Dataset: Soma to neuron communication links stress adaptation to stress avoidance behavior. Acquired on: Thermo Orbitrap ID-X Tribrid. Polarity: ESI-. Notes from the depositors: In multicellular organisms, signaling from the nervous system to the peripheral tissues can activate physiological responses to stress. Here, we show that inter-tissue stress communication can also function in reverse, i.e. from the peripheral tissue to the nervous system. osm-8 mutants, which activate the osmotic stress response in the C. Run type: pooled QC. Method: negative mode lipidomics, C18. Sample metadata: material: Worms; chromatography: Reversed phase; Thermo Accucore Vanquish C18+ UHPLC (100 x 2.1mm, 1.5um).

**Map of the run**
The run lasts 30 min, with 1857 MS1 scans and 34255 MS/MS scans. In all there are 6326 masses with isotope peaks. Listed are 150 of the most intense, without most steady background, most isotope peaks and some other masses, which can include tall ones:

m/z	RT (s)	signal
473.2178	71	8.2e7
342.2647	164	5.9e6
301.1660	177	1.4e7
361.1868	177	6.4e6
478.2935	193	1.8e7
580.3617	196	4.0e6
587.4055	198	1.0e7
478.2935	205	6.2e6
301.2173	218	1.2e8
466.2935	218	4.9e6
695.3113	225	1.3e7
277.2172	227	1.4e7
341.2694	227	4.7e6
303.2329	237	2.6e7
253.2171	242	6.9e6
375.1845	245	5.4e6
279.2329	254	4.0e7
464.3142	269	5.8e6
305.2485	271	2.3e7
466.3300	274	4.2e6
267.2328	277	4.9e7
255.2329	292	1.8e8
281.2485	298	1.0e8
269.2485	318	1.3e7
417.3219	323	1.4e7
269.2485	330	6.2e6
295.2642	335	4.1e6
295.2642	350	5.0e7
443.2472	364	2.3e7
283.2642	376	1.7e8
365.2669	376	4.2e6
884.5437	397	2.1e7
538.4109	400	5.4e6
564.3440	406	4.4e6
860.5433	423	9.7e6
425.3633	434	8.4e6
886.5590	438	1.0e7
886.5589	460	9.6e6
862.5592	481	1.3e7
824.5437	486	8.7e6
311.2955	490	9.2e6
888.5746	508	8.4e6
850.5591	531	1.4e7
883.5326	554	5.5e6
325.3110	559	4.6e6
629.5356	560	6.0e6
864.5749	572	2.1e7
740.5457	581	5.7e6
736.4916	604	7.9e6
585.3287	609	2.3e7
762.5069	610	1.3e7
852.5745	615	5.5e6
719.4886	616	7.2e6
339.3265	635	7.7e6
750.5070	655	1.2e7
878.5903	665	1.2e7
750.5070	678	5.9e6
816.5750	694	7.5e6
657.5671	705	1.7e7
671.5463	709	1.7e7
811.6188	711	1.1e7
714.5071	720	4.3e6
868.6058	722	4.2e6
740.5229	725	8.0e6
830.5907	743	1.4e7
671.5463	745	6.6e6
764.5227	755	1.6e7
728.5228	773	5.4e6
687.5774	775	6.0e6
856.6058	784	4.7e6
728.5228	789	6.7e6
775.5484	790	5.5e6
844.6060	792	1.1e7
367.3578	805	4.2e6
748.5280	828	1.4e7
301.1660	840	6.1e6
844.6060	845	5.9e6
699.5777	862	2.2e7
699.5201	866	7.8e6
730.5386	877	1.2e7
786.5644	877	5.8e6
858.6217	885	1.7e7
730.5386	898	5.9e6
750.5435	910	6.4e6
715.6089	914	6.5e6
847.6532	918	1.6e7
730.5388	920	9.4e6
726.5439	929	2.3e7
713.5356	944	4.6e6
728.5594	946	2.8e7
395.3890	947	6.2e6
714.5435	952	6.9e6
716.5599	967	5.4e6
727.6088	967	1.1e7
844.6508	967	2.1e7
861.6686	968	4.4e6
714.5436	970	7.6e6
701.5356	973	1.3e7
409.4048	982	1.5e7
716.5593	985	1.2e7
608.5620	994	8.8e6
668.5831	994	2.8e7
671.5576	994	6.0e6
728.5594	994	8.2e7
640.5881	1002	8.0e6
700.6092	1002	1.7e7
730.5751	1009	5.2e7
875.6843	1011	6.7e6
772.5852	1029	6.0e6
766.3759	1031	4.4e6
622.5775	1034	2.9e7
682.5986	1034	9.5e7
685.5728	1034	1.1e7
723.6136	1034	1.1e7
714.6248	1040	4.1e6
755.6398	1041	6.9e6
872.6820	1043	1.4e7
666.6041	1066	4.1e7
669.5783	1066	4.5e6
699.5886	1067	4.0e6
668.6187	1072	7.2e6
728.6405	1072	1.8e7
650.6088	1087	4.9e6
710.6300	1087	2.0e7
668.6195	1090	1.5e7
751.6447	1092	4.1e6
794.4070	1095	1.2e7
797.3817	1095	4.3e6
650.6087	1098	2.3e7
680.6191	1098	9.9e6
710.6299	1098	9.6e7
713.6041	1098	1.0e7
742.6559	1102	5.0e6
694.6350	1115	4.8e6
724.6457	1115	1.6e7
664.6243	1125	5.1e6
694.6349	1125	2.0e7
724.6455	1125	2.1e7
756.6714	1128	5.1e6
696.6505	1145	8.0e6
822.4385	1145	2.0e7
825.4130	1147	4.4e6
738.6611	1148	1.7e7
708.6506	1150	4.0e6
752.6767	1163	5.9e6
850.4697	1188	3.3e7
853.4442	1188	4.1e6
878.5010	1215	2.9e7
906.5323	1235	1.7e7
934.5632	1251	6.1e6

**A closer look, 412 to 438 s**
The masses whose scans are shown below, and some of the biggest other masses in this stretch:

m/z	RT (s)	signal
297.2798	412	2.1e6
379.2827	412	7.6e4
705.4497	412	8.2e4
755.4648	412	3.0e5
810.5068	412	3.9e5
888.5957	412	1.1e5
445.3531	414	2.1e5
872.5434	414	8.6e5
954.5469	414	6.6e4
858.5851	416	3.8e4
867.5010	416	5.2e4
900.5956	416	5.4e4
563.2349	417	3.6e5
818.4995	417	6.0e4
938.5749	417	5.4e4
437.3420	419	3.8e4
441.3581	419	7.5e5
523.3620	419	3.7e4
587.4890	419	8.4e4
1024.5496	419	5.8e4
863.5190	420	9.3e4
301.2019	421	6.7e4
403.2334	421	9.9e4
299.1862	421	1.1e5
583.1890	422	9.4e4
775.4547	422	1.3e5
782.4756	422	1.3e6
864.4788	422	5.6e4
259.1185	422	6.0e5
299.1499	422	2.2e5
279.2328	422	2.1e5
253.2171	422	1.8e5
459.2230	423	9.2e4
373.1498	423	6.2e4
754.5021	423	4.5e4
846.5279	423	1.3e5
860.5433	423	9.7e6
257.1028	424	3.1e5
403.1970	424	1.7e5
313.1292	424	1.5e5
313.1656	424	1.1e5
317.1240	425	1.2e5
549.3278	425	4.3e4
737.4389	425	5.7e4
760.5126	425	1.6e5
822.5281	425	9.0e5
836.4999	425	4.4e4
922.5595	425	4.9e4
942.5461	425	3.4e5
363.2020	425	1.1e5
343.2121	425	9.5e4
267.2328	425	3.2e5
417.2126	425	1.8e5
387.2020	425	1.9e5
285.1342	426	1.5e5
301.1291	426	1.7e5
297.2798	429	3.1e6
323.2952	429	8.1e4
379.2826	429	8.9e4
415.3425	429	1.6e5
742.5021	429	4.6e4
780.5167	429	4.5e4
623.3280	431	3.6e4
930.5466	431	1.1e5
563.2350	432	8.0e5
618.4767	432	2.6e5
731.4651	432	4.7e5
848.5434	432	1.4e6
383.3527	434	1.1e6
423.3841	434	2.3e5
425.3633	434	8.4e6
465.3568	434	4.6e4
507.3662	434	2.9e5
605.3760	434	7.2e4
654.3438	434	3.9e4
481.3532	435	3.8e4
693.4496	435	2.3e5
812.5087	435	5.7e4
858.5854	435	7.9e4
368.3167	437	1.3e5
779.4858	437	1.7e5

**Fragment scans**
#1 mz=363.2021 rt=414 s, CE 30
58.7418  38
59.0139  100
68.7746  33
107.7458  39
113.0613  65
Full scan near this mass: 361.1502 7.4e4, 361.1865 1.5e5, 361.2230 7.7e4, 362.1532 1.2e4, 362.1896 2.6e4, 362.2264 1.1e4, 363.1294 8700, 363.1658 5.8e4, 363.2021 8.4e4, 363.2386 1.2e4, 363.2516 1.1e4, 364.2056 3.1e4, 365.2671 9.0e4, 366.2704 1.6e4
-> Composition C17H31O8-; not identified further. Estimated probability 0.97. The spectrum may be mixed.
Annotated peaks: m/z 113.0613 C6H9O2- | m/z 59.0139 C2H3O2-

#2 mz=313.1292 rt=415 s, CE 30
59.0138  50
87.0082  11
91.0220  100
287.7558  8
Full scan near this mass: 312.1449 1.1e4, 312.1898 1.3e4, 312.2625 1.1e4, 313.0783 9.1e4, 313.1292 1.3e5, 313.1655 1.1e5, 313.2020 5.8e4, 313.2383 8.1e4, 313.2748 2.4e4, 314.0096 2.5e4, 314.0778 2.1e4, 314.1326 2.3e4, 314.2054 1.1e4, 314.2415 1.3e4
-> Composition C15H21O7-; not identified further. Another ion of the same compound would help confirm this. The spectrum may be mixed.

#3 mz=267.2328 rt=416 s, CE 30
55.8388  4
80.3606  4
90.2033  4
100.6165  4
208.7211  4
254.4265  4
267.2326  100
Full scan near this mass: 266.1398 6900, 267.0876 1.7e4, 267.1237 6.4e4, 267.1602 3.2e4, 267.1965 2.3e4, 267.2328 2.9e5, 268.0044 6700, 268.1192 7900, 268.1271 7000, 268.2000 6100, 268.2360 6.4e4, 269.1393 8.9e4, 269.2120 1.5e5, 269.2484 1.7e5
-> Composition C17H31O2-; not identified further. This scan alone may not settle the call.

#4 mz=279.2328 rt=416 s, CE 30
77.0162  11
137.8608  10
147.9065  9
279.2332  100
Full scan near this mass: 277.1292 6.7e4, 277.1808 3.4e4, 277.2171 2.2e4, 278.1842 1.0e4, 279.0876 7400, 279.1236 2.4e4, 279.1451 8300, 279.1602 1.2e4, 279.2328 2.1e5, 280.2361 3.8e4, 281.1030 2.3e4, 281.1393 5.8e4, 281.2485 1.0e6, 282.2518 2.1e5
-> Ion formula probably C18H31O2-. Another ion of the same compound would help confirm this.

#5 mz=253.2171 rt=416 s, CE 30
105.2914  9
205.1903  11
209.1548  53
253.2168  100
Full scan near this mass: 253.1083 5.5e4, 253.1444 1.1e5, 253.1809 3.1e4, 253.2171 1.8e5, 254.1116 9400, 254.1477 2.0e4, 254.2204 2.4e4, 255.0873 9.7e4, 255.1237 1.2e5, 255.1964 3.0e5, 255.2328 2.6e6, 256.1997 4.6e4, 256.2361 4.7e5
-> Likely formula C16H30O2 ([M-H]-, ion C16H29O2-). This scan alone may not settle the call. Estimated probability 0.77. The spectrum may be mixed.
Annotated peaks: m/z 253.2168 C16H29O2- (precursor) | m/z 209.1548 C13H21O2- (C3H8 lost)

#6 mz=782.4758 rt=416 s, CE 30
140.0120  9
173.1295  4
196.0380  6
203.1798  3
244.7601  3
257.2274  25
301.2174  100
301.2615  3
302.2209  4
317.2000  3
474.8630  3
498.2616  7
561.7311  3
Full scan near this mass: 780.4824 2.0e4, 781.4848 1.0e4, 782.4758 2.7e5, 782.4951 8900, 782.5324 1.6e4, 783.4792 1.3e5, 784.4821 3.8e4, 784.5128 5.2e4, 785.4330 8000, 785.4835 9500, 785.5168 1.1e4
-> Fragments are those of a phosphatidylethanolamine. Mass fits PE 20:5_20:5, C45H70NO8P, as [M-H]-.
Annotated peaks: m/z 498.2616 C25H41NO7P- | m/z 301.2174 C20H29O2- | m/z 257.2274 C19H29- | m/z 196.0380 C5H11NO5P- | m/z 140.0120 C2H7NO4P-

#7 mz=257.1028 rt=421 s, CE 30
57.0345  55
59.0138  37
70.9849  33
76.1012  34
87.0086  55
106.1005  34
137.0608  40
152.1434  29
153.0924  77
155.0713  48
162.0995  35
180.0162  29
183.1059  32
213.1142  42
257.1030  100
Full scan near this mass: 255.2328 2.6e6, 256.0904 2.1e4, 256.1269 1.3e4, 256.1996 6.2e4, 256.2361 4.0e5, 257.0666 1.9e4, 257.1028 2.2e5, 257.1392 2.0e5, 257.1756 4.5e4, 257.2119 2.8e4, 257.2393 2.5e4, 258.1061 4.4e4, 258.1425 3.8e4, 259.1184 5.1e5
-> Ion formula probably C12H17O6-. Estimated probability 0.70. The spectrum may be mixed.
Annotated peaks: m/z 257.1030 C12H17O6- (precursor) | m/z 155.0713 C8H11O3- | m/z 153.0924 C9H13O2- | m/z 137.0608 C8H9O2- | m/z 87.0086 C3H3O3- | m/z 59.0138 C2H3O2- | m/z 57.0345 C3H5O-

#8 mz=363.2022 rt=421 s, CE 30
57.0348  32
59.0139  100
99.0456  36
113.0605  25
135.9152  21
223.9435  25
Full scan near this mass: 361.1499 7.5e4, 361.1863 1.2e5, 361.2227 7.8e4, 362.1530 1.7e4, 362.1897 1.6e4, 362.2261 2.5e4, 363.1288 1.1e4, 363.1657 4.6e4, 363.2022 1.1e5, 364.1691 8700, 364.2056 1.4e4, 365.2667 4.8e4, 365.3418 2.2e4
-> Composition C17H31O8-; not identified further. Estimated probability 0.94.
Annotated peaks: m/z 113.0605 C6H9O2- | m/z 99.0456 C5H7O2- | m/z 59.0139 C2H3O2- | m/z 57.0348 C3H5O-

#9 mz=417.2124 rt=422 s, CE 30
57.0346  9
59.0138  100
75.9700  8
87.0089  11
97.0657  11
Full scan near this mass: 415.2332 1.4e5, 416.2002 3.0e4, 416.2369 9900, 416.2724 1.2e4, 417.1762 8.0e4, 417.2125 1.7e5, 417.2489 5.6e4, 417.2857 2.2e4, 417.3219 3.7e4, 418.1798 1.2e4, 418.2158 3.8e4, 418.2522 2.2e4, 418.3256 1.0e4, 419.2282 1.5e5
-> Composition C20H33O9-; not identified further. Estimated probability 0.97.
Annotated peaks: m/z 97.0657 C6H9O- | m/z 87.0089 C3H3O3- | m/z 59.0138 C2H3O2- | m/z 57.0346 C3H5O-

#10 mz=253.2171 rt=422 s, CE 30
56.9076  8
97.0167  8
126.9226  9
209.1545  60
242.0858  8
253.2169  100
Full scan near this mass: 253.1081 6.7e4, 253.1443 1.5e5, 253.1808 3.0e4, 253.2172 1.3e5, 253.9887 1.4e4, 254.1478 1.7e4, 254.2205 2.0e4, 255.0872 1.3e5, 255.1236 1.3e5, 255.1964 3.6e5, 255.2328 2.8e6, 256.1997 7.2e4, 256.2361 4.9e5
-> Composition C16H29O2-; not identified further. Estimated probability 1.00.
Annotated peaks: m/z 253.2169 C16H29O2- (precursor) | m/z 209.1545 C13H21O2- (C3H8 lost)

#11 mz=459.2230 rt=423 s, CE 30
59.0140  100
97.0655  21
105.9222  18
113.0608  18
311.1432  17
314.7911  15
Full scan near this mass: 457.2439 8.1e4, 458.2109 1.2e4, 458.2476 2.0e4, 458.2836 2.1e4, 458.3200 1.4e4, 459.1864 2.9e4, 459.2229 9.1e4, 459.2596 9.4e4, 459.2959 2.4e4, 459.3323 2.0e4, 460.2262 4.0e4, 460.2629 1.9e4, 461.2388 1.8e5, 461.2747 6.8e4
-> Composition C22H35O10-; not identified further. Estimated probability 0.93.
Annotated peaks: m/z 113.0608 C6H9O2- | m/z 97.0655 C6H9O- | m/z 59.0140 C2H3O2-

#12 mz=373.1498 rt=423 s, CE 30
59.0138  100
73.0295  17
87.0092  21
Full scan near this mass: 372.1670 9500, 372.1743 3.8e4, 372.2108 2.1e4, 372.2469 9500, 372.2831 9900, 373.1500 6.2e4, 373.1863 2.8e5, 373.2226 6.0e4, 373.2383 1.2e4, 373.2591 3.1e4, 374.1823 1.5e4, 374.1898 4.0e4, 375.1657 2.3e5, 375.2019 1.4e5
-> Composition C17H25O9-; not identified further. Estimated probability 0.97.
Annotated peaks: m/z 87.0092 C3H3O3- | m/z 73.0295 C3H5O2- | m/z 59.0138 C2H3O2-

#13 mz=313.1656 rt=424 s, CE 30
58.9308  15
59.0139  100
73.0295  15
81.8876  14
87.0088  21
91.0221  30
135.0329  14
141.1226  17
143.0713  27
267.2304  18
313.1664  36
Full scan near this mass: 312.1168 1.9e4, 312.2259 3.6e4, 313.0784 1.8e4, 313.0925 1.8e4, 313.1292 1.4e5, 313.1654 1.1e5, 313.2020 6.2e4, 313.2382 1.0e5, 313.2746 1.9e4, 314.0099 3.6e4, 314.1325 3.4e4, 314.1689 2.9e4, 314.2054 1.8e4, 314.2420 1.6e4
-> Ion formula probably C16H25O6-. This scan alone may not settle the call. Estimated probability 0.83. The spectrum may be mixed.
Annotated peaks: m/z 313.1664 C16H25O6- (precursor) | m/z 143.0713 C7H11O3- | m/z 87.0088 C3H3O3- | m/z 73.0295 C3H5O2- | m/z 59.0139 C2H3O2-

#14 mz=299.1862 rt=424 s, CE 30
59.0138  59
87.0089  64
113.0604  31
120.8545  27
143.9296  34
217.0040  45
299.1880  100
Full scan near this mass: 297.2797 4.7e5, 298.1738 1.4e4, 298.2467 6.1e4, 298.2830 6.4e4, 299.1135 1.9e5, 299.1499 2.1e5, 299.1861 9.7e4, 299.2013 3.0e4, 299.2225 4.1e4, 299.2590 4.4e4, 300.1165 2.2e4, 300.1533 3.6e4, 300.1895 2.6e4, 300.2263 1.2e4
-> Ion formula probably C16H27O5-. This scan alone may not settle the call. Estimated probability 0.88. The spectrum may be mixed.
Annotated peaks: m/z 299.1880 C16H27O5- (precursor) | m/z 113.0604 C6H9O2- | m/z 87.0089 C3H3O3- | m/z 59.0138 C2H3O2-

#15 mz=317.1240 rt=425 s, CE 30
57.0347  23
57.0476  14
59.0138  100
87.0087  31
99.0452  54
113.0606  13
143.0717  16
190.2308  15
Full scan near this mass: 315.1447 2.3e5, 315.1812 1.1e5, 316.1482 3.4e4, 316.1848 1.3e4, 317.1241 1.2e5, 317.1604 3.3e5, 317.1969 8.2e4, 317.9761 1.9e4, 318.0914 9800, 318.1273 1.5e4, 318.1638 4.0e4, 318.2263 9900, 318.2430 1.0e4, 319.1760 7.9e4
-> Ion formula probably C14H21O8-. Estimated probability 0.57. The spectrum may be mixed.
Annotated peaks: m/z 143.0717 C7H11O3- | m/z 113.0606 C6H9O2- | m/z 99.0452 C5H7O2- | m/z 87.0087 C3H3O3- | m/z 59.0138 C2H3O2- | m/z 57.0347 C3H5O-

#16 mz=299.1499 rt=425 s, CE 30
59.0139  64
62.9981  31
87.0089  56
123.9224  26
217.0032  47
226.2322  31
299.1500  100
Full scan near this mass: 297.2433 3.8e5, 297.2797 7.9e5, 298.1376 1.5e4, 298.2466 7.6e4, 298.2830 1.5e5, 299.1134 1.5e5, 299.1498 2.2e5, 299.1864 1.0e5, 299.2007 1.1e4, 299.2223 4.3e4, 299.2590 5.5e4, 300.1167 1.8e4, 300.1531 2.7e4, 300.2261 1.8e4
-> Composition C15H23O6-; not identified further. This scan alone may not settle the call. The spectrum may be mixed.

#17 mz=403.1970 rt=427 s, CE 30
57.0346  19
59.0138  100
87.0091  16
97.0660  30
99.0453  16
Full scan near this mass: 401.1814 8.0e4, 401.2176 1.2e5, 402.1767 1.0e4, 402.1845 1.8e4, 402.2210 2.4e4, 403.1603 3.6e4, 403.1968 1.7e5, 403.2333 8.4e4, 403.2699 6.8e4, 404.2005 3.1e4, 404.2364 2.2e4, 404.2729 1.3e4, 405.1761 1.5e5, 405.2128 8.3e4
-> Composition C19H31O9-; not identified further. Estimated probability 1.00.
Annotated peaks: m/z 99.0453 C5H7O2- | m/z 97.0660 C6H9O- | m/z 87.0091 C3H3O3- | m/z 59.0138 C2H3O2- | m/z 57.0346 C3H5O-

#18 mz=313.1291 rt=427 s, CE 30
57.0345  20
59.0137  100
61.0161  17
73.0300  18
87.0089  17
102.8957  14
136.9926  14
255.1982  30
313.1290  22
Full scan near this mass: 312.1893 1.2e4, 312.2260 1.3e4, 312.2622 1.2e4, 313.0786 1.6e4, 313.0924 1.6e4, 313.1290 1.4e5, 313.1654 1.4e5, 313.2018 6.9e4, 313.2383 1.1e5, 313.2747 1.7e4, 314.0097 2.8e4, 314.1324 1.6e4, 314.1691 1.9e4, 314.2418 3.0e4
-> Composition C15H21O7-; not identified further. Another ion of the same compound would help confirm this. Estimated probability 0.91.
Annotated peaks: m/z 313.1290 C15H21O7- (precursor) | m/z 87.0089 C3H3O3- | m/z 73.0300 C3H5O2- | m/z 59.0137 C2H3O2- | m/z 57.0345 C3H5O-

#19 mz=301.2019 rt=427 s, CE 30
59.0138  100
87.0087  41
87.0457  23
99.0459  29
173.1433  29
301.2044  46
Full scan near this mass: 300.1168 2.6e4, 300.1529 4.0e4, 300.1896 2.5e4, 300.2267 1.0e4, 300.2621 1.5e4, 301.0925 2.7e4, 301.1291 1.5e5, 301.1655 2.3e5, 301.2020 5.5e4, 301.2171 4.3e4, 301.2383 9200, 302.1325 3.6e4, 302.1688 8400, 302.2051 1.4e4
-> Composition C16H29O5-; not identified further. Estimated probability 0.94.
Annotated peaks: m/z 301.2044 C16H29O5- (precursor) | m/z 99.0459 C5H7O2- | m/z 87.0457 C4H7O2- | m/z 87.0087 C3H3O3- | m/z 59.0138 C2H3O2-

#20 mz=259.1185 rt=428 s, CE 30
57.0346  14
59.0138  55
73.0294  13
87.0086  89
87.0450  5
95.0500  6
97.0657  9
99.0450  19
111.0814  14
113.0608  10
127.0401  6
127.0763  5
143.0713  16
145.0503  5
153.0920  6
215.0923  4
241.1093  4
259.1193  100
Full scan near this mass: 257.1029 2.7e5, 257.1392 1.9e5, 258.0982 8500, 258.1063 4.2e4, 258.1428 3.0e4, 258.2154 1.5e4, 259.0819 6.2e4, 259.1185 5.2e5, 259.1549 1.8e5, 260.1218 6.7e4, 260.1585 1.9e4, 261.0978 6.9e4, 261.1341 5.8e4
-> Composition C12H19O6-; not identified further. Estimated probability 1.00.
Annotated peaks: m/z 259.1193 C12H19O6- (precursor) | m/z 215.0923 C10H15O5- (C2H4O lost) | m/z 153.0920 C9H13O2- | m/z 145.0503 C6H9O4- | m/z 143.0713 C7H11O3- | m/z 127.0763 C7H11O2- | m/z 127.0401 C6H7O3- | m/z 113.0608 C6H9O2- | m/z 111.0814 C7H11O- | m/z 99.0450 C5H7O2- | m/z 97.0657 C6H9O- | m/z 95.0500 C6H7O- | m/z 87.0450 C4H7O2- | m/z 87.0086 C3H3O3- | m/z 73.0294 C3H5O2- | m/z 59.0138 C2H3O2- | m/z 57.0346 C3H5O-

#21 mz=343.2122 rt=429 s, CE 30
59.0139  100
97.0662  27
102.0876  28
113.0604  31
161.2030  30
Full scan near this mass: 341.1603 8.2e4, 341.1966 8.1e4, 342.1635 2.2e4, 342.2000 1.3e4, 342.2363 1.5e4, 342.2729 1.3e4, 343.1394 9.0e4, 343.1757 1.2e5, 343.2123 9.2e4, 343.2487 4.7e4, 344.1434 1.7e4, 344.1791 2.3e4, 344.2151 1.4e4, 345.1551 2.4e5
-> Composition C18H31O6-; not identified further. Estimated probability 0.97.
Annotated peaks: m/z 113.0604 C6H9O2- | m/z 97.0662 C6H9O- | m/z 59.0139 C2H3O2-

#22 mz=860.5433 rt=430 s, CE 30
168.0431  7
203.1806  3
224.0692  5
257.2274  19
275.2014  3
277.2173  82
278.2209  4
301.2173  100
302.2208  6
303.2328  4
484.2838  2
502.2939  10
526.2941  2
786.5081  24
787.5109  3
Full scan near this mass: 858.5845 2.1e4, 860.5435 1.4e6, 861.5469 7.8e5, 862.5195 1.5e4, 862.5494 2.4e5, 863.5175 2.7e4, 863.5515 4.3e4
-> Fragments are those of a phosphatidylcholine. Mass fits PC 18:3_20:5, C46H76NO8P, as [M+CH3COO]-.
Annotated peaks: m/z 786.5081 C45H73NO8P- (C3H6O2 lost) | m/z 502.2939 C25H45NO7P- | m/z 301.2173 C20H29O2- | m/z 277.2173 C18H29O2- | m/z 257.2274 C19H29- | m/z 224.0692 C7H15NO5P- | m/z 168.0431 C4H11NO4P-

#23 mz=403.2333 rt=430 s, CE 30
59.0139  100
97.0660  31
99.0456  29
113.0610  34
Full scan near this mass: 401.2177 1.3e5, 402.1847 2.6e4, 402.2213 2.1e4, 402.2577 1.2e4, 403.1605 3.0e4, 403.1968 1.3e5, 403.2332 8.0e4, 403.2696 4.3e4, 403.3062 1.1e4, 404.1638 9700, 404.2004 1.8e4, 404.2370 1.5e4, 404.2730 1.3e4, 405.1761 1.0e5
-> Composition C20H35O8-; not identified further. Estimated probability 0.98.
Annotated peaks: m/z 113.0610 C6H9O2- | m/z 99.0456 C5H7O2- | m/z 97.0660 C6H9O- | m/z 59.0139 C2H3O2-

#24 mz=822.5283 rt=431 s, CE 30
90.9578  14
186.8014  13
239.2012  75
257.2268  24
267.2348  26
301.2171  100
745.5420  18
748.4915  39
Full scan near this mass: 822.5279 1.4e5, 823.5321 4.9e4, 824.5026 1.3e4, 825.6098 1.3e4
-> phosphatidylcholine; PC 15:1_20:5; C43H74NO8P; [M+CH3COO]-. Chain lengths come from the fragments; sn-positions and double-bond positions are open.
Annotated peaks: m/z 748.4915 C42H71NO8P- (C3H6O2 lost) | m/z 301.2171 C20H29O2- | m/z 257.2268 C19H29- | m/z 239.2012 C15H27O2-

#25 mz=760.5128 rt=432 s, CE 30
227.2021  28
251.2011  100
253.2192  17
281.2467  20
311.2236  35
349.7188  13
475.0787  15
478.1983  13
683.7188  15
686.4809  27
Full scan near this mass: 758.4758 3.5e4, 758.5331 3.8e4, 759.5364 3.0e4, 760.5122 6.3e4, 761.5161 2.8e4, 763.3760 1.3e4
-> Probably PC 30:2, C38H72NO8P, as [M+CH3COO]-. This scan alone may not settle the call. Estimated probability 0.83.
Annotated peaks: m/z 478.1983 C21H35O10P-• | m/z 311.2236 C18H31O4- | m/z 251.2011 C16H27O2- | m/z 227.2021 C14H27O2-

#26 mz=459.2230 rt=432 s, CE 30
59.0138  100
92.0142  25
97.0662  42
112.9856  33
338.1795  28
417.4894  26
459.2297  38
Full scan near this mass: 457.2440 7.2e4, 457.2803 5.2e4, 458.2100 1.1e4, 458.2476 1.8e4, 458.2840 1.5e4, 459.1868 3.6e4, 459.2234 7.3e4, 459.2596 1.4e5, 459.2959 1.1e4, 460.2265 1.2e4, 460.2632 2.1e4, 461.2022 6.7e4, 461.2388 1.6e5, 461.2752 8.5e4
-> Composition C22H35O10-; not identified further. This scan alone may not settle the call. Estimated probability 0.91. The spectrum may be mixed.
Annotated peaks: m/z 97.0662 C6H9O- | m/z 59.0138 C2H3O2-

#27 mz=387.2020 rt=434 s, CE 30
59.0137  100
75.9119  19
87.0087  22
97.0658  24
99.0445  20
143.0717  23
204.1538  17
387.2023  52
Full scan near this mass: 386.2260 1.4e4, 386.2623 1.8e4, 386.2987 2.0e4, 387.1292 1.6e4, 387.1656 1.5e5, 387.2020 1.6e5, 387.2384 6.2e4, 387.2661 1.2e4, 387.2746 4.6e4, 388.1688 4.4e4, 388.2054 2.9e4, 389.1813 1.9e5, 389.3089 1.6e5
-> Composition C19H31O8-; not identified further. Estimated probability 0.99.
Annotated peaks: m/z 387.2023 C19H31O8- (precursor) | m/z 143.0717 C7H11O3- | m/z 99.0445 C5H7O2- | m/z 97.0658 C6H9O- | m/z 87.0087 C3H3O3- | m/z 59.0137 C2H3O2-

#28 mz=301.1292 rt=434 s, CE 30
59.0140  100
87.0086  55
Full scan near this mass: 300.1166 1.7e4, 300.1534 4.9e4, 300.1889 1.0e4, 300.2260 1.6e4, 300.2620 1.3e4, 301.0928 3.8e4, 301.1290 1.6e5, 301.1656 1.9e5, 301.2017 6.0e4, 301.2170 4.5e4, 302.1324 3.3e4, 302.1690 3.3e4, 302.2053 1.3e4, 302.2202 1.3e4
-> Composition C14H21O7-; not identified further. Estimated probability 0.90.
Annotated peaks: m/z 87.0086 C3H3O3- | m/z 59.0140 C2H3O2-

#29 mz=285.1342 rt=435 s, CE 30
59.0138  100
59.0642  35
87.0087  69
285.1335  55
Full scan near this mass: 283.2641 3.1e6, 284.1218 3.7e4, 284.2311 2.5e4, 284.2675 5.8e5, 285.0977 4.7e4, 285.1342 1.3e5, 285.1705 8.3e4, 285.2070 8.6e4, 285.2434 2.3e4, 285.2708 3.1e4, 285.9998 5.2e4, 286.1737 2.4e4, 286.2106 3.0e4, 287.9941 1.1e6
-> Composition C14H21O6-; not identified further. Estimated probability 0.90.
Annotated peaks: m/z 285.1335 C14H21O6- (precursor) | m/z 87.0087 C3H3O3- | m/z 59.0138 C2H3O2-
Structure candidates for C14H22O6 [M-H]-, most likely first: 2-(3,7-dimethylocta-2,6-dienoxy)-3-hydroxybutanedioic acid, CC(C)=CCCC(C)=CCOC(C(=O)O)C(O)C(=O)O, p=18% | none of these, p=82%

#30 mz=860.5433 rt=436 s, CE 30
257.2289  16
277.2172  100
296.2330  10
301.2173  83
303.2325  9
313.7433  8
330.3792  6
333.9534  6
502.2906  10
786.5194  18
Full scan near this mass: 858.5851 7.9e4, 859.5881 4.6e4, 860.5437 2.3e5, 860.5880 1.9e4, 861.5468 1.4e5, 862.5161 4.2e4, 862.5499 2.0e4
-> Likely formula C46H76NO8P ([M+CH3COO]-, ion C48H79NO10P-). Estimated probability 0.96. Likely class: Glycerophospholipids.
Annotated peaks: m/z 786.5194 C46H75O8P-• | m/z 303.2325 C20H31O2- | m/z 301.2173 C20H29O2- | m/z 277.2172 C18H29O2-

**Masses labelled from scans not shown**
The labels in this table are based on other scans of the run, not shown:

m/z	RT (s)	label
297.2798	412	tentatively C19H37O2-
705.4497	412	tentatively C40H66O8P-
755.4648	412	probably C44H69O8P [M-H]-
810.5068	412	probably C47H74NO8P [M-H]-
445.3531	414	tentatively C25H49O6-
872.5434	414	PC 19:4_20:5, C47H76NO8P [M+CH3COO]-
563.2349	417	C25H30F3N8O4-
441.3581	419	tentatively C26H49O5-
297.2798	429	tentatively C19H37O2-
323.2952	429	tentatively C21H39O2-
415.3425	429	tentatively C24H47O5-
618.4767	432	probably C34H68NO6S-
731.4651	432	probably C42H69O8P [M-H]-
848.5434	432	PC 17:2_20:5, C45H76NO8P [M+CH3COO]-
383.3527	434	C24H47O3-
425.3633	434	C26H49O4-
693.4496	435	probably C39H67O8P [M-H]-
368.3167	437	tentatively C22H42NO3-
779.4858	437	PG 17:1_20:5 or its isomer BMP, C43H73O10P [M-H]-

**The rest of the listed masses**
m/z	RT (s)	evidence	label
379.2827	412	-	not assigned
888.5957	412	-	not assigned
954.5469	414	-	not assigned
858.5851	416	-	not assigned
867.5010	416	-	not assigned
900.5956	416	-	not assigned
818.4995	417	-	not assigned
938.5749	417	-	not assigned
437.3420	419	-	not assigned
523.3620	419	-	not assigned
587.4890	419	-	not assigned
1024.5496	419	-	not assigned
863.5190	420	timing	probably [M+NO3]- of the molecule that gives 860.5433 (PC 18:3_20:5)
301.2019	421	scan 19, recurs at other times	C16H29O5- (perhaps background, or a peak's tail)
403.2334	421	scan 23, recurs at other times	C20H35O8- (perhaps background, or a peak's tail)
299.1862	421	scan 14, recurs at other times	tentatively C16H27O5- (the spectrum may be mixed) (perhaps background, or a peak's tail)
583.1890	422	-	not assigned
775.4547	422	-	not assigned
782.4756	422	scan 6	PE 20:5_20:5, C45H70NO8P [M-H]-
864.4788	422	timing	probably [M-H+CH3COONa]- of the molecule that gives 782.4756 (PE 20:5_20:5)
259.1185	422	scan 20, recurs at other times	C12H19O6- (perhaps background, or a peak's tail)
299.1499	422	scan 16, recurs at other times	probably C15H23O6- (the spectrum may be mixed) (perhaps background, or a peak's tail)
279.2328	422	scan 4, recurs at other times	tentatively C18H31O2- (perhaps background, or a peak's tail)
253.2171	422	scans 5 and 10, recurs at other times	probably C16H30O2 [M-H]- (the spectrum may be mixed) (perhaps background, or a peak's tail)
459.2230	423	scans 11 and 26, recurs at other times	C22H35O10- (perhaps background, or a peak's tail)
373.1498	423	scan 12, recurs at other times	C17H25O9- (perhaps background, or a peak's tail)
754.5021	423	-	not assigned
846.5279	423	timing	probably [M+HCOO]- of the molecule that gives 860.5433 (PC 18:3_20:5)
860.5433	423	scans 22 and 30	PC 18:3_20:5, C46H76NO8P [M+CH3COO]-
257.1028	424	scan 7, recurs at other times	tentatively C12H17O6- (the spectrum may be mixed) (perhaps background, or a peak's tail)
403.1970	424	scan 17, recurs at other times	C19H31O9- (perhaps background, or a peak's tail)
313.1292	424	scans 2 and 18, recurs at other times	probably C15H21O7- (the spectrum may be mixed) (perhaps background, or a peak's tail)
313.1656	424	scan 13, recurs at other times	tentatively C16H25O6- (the spectrum may be mixed) (perhaps background, or a peak's tail)
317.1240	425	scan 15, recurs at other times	tentatively C14H21O8- (the spectrum may be mixed) (perhaps background, or a peak's tail)
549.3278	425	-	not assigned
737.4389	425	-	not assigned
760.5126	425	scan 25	likely PC 30:2, C38H72NO8P [M+CH3COO]-
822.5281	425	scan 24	PC 15:1_20:5, C43H74NO8P [M+CH3COO]-
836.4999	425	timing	probably [M+Cl]- of the molecule that gives 860.5433 (PC 18:3_20:5)
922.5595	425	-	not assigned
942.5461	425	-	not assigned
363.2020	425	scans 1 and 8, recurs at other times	C17H31O8- (the spectrum may be mixed) (perhaps background, or a peak's tail)
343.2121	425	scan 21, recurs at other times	C18H31O6- (perhaps background, or a peak's tail)
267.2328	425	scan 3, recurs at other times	probably C17H31O2- (perhaps background, or a peak's tail)
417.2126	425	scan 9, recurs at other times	C20H33O9- (perhaps background, or a peak's tail)
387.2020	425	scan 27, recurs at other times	C19H31O8- (perhaps background, or a peak's tail)
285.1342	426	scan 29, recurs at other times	C14H21O6- (perhaps background, or a peak's tail)
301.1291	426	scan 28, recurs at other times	C14H21O7- (perhaps background, or a peak's tail)
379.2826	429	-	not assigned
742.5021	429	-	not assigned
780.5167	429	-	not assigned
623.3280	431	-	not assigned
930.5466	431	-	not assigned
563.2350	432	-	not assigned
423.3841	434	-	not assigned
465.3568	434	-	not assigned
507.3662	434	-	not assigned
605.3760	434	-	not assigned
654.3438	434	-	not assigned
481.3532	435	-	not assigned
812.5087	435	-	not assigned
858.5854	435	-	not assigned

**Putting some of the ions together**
- At 422 s, 2 masses probably come from one molecule, PE 20:5_20:5 (C45H70NO8P): 782.4756 [M-H]- and 864.4788 [M-H+CH3COONa]-.
- At 423 s, 4 masses probably come from one molecule, PC 18:3_20:5 (C46H76NO8P): 860.5433 [M+CH3COO]-, 846.5279 [M+HCOO]-, 836.4999 [M+Cl]- and 863.5190 [M+NO3]-.